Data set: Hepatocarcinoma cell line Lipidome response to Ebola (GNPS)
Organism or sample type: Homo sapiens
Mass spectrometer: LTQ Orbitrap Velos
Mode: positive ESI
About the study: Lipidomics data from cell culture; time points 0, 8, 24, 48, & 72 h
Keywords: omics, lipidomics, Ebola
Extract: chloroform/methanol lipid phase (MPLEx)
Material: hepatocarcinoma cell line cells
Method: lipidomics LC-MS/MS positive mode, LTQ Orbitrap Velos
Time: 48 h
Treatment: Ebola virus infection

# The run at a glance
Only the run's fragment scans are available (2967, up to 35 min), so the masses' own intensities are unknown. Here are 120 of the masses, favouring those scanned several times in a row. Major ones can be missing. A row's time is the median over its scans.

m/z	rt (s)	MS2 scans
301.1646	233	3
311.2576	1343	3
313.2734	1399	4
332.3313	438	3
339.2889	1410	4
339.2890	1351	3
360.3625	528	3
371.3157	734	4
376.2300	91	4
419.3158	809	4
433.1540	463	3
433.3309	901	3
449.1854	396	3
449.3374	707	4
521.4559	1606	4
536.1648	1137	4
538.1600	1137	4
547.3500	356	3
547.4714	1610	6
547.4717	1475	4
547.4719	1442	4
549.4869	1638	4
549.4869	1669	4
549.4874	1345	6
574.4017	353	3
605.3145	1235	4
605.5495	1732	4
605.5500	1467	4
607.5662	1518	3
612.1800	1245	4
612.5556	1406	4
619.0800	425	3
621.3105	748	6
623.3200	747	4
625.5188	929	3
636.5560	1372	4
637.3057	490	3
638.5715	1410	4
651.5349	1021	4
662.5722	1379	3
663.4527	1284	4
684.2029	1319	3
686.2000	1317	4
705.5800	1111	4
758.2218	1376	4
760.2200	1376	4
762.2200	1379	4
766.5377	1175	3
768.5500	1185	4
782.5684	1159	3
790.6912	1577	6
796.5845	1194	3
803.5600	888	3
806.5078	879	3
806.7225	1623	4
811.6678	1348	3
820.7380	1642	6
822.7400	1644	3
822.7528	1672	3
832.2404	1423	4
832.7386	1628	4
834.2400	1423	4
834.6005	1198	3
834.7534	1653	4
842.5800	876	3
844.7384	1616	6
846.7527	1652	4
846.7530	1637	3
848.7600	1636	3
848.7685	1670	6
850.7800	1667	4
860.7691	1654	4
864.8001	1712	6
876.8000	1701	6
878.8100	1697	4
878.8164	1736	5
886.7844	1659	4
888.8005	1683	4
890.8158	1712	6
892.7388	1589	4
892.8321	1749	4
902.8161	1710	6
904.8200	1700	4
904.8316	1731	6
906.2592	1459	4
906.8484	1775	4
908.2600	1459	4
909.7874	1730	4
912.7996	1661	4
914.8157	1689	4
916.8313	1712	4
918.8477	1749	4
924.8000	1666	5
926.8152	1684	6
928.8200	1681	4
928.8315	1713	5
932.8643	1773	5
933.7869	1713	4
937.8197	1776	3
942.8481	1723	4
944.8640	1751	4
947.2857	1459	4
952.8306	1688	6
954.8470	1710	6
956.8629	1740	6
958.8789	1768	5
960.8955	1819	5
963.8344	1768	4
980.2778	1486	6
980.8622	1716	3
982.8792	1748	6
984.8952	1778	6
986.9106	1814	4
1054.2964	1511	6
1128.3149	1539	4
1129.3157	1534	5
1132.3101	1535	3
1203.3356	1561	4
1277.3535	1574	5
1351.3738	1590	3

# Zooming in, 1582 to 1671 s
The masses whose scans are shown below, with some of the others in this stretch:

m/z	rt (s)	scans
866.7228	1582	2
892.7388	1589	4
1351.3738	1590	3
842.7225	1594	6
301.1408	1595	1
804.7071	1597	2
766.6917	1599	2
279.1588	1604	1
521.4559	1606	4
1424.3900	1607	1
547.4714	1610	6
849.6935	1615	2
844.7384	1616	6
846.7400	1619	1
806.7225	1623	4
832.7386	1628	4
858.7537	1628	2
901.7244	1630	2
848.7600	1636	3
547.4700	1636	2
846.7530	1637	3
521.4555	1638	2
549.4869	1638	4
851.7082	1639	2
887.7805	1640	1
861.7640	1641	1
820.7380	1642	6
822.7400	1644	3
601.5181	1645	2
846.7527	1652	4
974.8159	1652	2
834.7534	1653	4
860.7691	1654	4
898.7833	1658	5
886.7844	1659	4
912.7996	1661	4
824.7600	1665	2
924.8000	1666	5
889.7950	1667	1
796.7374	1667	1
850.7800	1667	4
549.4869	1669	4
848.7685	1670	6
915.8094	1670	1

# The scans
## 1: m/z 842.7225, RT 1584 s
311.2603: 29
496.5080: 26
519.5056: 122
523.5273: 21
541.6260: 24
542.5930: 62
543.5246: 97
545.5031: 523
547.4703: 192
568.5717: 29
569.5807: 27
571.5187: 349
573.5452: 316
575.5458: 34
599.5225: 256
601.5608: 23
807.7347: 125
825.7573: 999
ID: Best ion formula, uncertain: C53H96NO6+. Estimated probability 0.86. Class: Glycerolipids.
Assigned peaks: 547.4703 C35H63O4+; 573.5452 C35H73O5+; 599.5225 C36H71O6+

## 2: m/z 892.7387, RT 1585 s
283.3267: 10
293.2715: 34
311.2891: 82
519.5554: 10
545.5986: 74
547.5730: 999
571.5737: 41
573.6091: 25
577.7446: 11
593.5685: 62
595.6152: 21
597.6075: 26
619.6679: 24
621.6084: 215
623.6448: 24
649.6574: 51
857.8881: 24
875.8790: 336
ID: Best ion formula, uncertain: C57H98NO6+. This scan alone may not settle the call.

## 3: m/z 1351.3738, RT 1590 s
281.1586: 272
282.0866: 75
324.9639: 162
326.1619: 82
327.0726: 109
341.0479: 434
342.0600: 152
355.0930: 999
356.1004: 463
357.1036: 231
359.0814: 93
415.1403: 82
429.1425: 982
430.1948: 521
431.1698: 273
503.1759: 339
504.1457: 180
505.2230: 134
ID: Reads as siloxane background ion. This scan alone may not settle the call. Estimated probability 0.93.

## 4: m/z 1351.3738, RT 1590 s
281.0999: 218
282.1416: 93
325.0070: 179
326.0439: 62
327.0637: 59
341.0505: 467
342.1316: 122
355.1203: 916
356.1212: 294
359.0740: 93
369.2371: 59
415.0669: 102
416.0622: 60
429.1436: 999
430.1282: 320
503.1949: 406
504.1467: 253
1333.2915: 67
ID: Reads as siloxane background ion. This scan alone may not settle the call. Estimated probability 0.93.

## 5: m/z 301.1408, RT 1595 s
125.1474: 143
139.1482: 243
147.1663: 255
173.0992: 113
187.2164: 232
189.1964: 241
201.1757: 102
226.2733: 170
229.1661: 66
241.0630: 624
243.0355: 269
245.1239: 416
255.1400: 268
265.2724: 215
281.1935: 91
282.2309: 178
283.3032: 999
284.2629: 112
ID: Ion formula C16H22NaO4+; adduct and structure open. This ion alone may not settle the call. Much of the strong signal is not assigned to this ion.

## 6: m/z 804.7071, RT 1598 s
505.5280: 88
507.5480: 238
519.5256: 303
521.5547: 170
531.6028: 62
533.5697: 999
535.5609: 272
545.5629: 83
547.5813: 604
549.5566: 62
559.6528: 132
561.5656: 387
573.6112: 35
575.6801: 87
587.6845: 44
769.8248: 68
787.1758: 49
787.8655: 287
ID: Best ion formula, uncertain: C50H94NO6+.

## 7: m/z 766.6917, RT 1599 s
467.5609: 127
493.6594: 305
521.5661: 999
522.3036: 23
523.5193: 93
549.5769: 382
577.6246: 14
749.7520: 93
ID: Best ion formula, uncertain: C47H92NO6+.
Assigned peaks: 521.5661 C36H73O+

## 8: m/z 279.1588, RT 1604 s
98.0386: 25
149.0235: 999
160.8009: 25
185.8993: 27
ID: Likely formula C16H22O4 ([M+H]+, ion C16H23O4+). Estimated probability 0.78. Class: Benzene and substituted derivatives.
Assigned peaks: 149.0235 C8H5O3+
Ranked candidates for C16H22O4 [M+H]+: 0.27 Dibutyl phthalate, CCCCOC(=O)c1ccccc1C(=O)OCCCC; 0.07 Octyl hydrogen phthalate, CCCCCCCCOC(=O)c1ccccc1C(=O)O; 0.07 Diisobutyl phthalate, CC(C)COC(=O)c1ccccc1C(=O)OCC(C)C; 0.59 other

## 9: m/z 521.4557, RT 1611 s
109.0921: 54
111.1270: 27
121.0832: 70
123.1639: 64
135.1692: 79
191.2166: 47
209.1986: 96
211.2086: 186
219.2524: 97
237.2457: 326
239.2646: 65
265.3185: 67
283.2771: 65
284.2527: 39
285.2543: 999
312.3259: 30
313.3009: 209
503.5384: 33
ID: Best ion formula, uncertain: C33H61O4+. This scan alone may not settle the call. Much of the strong signal is not assigned to this ion.

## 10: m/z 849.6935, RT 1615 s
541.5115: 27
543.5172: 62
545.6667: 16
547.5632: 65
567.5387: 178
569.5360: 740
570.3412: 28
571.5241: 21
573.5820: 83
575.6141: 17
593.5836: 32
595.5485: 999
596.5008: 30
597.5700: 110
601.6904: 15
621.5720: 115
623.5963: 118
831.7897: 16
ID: Best ion formula, uncertain: C53H94NaO6+. This scan alone may not settle the call.

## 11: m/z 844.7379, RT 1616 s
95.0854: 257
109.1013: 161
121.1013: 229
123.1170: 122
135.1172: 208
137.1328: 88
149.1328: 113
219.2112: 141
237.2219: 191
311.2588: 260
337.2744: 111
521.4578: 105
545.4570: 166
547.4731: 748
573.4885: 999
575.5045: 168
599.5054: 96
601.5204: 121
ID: Lipid: TG 50:4 (C53H94O6, [M+NH4]+). Sum composition; the individual chains are not resolved.
Assigned peaks: 95.0854 C7H11+; 109.1013 C8H13+; 121.1013 C9H13+; 123.1170 C9H15+; 135.1172 C10H15+; 137.1328 C10H17+; 149.1328 C11H17+; 219.2112 C16H27+; 237.2219 C16H29O+; 311.2588 C19H35O3+; 337.2744 C21H37O3+; 521.4578 C33H61O4+; 545.4570 C35H61O4+; 547.4731 C35H63O4+; 573.4885 C37H65O4+; 575.5045 C37H67O4+; 599.5054 C39H67O4+; 601.5204 C39H69O4+

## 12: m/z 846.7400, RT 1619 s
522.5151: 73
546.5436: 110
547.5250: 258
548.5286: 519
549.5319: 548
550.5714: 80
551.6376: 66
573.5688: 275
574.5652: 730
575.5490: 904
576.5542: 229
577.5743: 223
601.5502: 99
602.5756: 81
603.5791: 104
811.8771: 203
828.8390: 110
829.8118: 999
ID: Best ion formula, uncertain: C53H98NO6+. The selected precursor is its M+2 isotope peak.

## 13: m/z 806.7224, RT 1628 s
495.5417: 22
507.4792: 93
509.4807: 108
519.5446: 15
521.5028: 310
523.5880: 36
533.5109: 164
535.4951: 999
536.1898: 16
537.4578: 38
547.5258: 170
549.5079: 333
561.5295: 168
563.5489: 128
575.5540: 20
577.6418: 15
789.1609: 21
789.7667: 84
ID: Best ion formula, uncertain: C50H96NO6+.

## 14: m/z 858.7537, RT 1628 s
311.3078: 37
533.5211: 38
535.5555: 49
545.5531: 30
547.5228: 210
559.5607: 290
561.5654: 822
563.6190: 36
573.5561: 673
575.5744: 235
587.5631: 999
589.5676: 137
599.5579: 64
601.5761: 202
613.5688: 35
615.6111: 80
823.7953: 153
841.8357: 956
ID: Best ion formula, uncertain: C54H100NO6+.

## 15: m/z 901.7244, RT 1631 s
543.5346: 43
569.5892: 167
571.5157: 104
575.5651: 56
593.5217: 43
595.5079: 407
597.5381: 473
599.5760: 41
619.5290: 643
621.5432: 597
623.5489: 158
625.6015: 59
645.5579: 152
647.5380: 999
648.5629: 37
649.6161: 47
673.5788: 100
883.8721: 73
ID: Best ion formula, uncertain: C57H98NaO6+.
Assigned peaks: 543.5346 C34H71O4+; 569.5892 C37H77O3+; 645.5579 C43H74NaO2+; 649.6161 C42H81O4+; 673.5788 C43H77O5+

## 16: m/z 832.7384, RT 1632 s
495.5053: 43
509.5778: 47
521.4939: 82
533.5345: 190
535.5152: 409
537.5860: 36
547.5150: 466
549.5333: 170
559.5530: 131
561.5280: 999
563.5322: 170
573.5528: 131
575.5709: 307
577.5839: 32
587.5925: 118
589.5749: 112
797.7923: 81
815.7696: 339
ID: Best ion formula, uncertain: C52H98NO6+.

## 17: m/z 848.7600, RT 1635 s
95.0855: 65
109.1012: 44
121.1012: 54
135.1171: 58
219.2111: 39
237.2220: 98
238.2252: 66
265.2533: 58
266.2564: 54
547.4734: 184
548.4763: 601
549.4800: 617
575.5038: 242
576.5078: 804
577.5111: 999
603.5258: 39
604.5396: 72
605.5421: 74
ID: Best ion formula, uncertain: C53H100NO6+. The selected precursor is its M+2 isotope peak.

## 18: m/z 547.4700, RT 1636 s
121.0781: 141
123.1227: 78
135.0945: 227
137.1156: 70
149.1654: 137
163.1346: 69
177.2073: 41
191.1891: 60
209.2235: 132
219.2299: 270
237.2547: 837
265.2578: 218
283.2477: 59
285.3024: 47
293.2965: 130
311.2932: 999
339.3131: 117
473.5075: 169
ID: Best ion formula, uncertain: C35H63O4+. This scan alone may not settle the call. Much of the strong signal is not assigned to this ion.

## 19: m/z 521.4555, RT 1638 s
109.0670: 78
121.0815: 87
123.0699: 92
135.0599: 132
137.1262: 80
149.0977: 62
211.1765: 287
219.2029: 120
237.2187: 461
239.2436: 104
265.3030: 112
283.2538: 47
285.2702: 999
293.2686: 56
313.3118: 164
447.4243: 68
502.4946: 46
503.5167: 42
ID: Best ion formula, uncertain: C33H61O4+. This scan alone may not settle the call. Much of the strong signal is not assigned to this ion.

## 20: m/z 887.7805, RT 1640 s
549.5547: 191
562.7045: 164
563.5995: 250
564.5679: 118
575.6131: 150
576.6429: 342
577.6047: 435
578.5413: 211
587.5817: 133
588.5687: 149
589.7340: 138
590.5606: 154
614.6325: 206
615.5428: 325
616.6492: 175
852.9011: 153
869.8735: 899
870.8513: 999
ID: Ion formula C55H103N2O6+; adduct and structure open. This ion alone may not settle the call.

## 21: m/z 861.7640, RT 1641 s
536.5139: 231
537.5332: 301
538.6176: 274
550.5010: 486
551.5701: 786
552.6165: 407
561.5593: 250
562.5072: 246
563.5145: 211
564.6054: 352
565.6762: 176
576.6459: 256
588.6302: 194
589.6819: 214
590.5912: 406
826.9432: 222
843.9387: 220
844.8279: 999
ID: Best ion formula, uncertain: C53H101N2O6+. This ion alone may not settle the call.

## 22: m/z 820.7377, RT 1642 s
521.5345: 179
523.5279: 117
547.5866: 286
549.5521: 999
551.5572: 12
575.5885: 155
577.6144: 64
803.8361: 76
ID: Ion formula C51H98NO6+; adduct and structure open. This scan alone may not settle the call.

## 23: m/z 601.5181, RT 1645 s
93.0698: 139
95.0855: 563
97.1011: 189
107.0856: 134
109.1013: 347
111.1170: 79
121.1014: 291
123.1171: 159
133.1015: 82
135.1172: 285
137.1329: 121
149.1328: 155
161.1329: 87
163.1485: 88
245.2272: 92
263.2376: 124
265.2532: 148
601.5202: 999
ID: Best ion formula, uncertain: C39H69O4+. Estimated probability 0.85.
Assigned peaks: 93.0698 C7H9+; 95.0855 C7H11+; 97.1011 C7H13+; 107.0856 C8H11+; 109.1013 C8H13+; 111.1170 C8H15+; 121.1014 C9H13+; 123.1171 C9H15+; 133.1015 C10H13+; 135.1172 C10H15+; 137.1329 C10H17+; 149.1328 C11H17+; 161.1329 C12H17+; 163.1485 C12H19+; 245.2272 C18H29+; 263.2376 C18H31O+; 265.2532 C18H33O+; 601.5202 C39H69O4+ precursor

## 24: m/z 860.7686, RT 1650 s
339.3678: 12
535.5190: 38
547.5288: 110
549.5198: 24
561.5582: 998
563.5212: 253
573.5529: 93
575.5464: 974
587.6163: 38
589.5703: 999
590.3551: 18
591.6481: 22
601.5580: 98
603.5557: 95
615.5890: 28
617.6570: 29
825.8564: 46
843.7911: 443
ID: Best ion formula, uncertain: C54H102NO6+.

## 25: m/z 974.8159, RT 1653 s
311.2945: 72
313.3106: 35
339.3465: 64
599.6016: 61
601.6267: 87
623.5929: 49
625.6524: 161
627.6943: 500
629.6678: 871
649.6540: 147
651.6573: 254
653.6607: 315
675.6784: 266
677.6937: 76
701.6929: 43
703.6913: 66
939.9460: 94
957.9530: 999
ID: Best ion formula, uncertain: C63H108NO6+.

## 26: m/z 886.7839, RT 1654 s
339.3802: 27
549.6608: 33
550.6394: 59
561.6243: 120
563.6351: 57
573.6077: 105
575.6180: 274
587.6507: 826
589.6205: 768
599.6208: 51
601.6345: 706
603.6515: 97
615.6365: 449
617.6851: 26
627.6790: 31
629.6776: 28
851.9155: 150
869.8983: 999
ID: Ion formula C56H104NO6+; adduct and structure open. This scan alone may not settle the call.

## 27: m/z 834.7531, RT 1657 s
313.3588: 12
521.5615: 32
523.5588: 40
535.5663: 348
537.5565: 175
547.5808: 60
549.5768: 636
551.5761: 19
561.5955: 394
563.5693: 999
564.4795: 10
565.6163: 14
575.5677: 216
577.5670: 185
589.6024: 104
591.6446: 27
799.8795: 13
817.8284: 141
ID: Ion formula C52H100NO6+; adduct and structure open. This scan alone may not settle the call.

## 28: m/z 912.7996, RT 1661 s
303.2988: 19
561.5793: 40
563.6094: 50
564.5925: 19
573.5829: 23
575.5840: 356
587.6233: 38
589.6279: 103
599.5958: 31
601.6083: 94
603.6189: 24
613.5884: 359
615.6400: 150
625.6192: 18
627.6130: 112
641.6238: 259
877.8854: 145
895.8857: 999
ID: Best ion formula, uncertain: C58H106NO6+.

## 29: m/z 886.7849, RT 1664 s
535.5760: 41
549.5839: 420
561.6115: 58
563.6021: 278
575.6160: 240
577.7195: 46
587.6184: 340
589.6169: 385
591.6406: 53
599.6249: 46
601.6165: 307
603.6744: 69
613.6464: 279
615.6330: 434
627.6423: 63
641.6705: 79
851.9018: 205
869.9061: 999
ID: Best ion formula, uncertain: C56H104NO6+. Estimated probability 0.80.
Assigned peaks: 575.6160 C40H79O+; 627.6423 C44H83O+

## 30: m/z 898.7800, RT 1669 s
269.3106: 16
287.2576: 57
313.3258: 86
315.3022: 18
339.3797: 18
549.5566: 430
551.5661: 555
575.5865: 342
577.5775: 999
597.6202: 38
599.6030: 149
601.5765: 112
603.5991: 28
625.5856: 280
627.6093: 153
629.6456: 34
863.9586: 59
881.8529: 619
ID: Best ion formula, uncertain: C57H104NO6+. This scan alone may not settle the call. Estimated probability 0.74.
Assigned peaks: 287.2576 C17H35O3+; 599.6030 C41H77NO+•; 601.5765 C37H77O5+; 627.6093 C43H79O2+

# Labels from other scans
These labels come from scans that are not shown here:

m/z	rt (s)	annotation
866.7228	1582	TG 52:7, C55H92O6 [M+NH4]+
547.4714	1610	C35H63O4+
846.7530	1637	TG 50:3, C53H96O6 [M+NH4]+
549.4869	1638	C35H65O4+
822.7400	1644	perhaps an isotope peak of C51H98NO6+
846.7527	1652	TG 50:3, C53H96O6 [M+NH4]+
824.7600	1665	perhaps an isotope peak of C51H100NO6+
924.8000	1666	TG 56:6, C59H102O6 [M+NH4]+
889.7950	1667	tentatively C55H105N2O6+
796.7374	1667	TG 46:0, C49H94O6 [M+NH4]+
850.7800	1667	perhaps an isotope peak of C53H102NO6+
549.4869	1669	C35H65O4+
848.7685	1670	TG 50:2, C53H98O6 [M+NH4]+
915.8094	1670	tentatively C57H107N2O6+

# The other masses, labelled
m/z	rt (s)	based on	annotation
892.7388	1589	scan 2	tentatively C57H98NO6+
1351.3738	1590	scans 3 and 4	probably a siloxane background ion
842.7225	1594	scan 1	tentatively C53H96NO6+
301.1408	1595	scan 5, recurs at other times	probably C16H22NaO4+ (the spectrum may be mixed) (perhaps background, or a peak's tail)
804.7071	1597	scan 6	tentatively C50H94NO6+
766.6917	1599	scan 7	tentatively C47H92NO6+
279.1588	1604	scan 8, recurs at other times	probably C16H22O4 [M+H]+ (perhaps background, or a peak's tail)
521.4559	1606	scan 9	tentatively C33H61O4+ (the spectrum may be mixed)
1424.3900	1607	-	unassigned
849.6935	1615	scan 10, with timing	probably [M+Na]+ of the molecule that gives 844.7384 (TG 50:4)
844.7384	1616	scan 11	TG 50:4, C53H94O6 [M+NH4]+
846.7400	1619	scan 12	perhaps an isotope peak of C53H98NO6+
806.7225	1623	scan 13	tentatively C50H96NO6+
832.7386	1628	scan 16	tentatively C52H98NO6+
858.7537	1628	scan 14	tentatively C54H100NO6+
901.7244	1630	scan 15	tentatively C57H98NaO6+
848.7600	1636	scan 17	perhaps an isotope peak of C53H100NO6+
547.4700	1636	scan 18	tentatively C35H63O4+ (the spectrum may be mixed)
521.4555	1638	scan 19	tentatively C33H61O4+ (the spectrum may be mixed)
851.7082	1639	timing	probably [M+Na]+ of the molecule that gives 846.7530 (TG 50:3)
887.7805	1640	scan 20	probably C55H103N2O6+
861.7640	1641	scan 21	tentatively C53H101N2O6+
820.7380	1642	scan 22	probably C51H98NO6+
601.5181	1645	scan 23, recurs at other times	tentatively C39H69O4+ (perhaps background, or a peak's tail)
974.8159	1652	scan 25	tentatively C63H108NO6+
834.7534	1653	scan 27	probably C52H100NO6+
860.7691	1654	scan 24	tentatively C54H102NO6+
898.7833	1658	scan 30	tentatively C57H104NO6+
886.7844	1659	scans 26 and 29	probably C56H104NO6+
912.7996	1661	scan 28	tentatively C58H106NO6+

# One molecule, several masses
- At 1616 s, 2 masses probably come from one molecule, TG 50:4 (C53H94O6): 844.7384 [M+NH4]+ and 849.6935 [M+Na]+.
- At 1637 s, 2 masses probably come from one molecule, TG 50:3 (C53H96O6): 846.7530 [M+NH4]+ and 851.7082 [M+Na]+.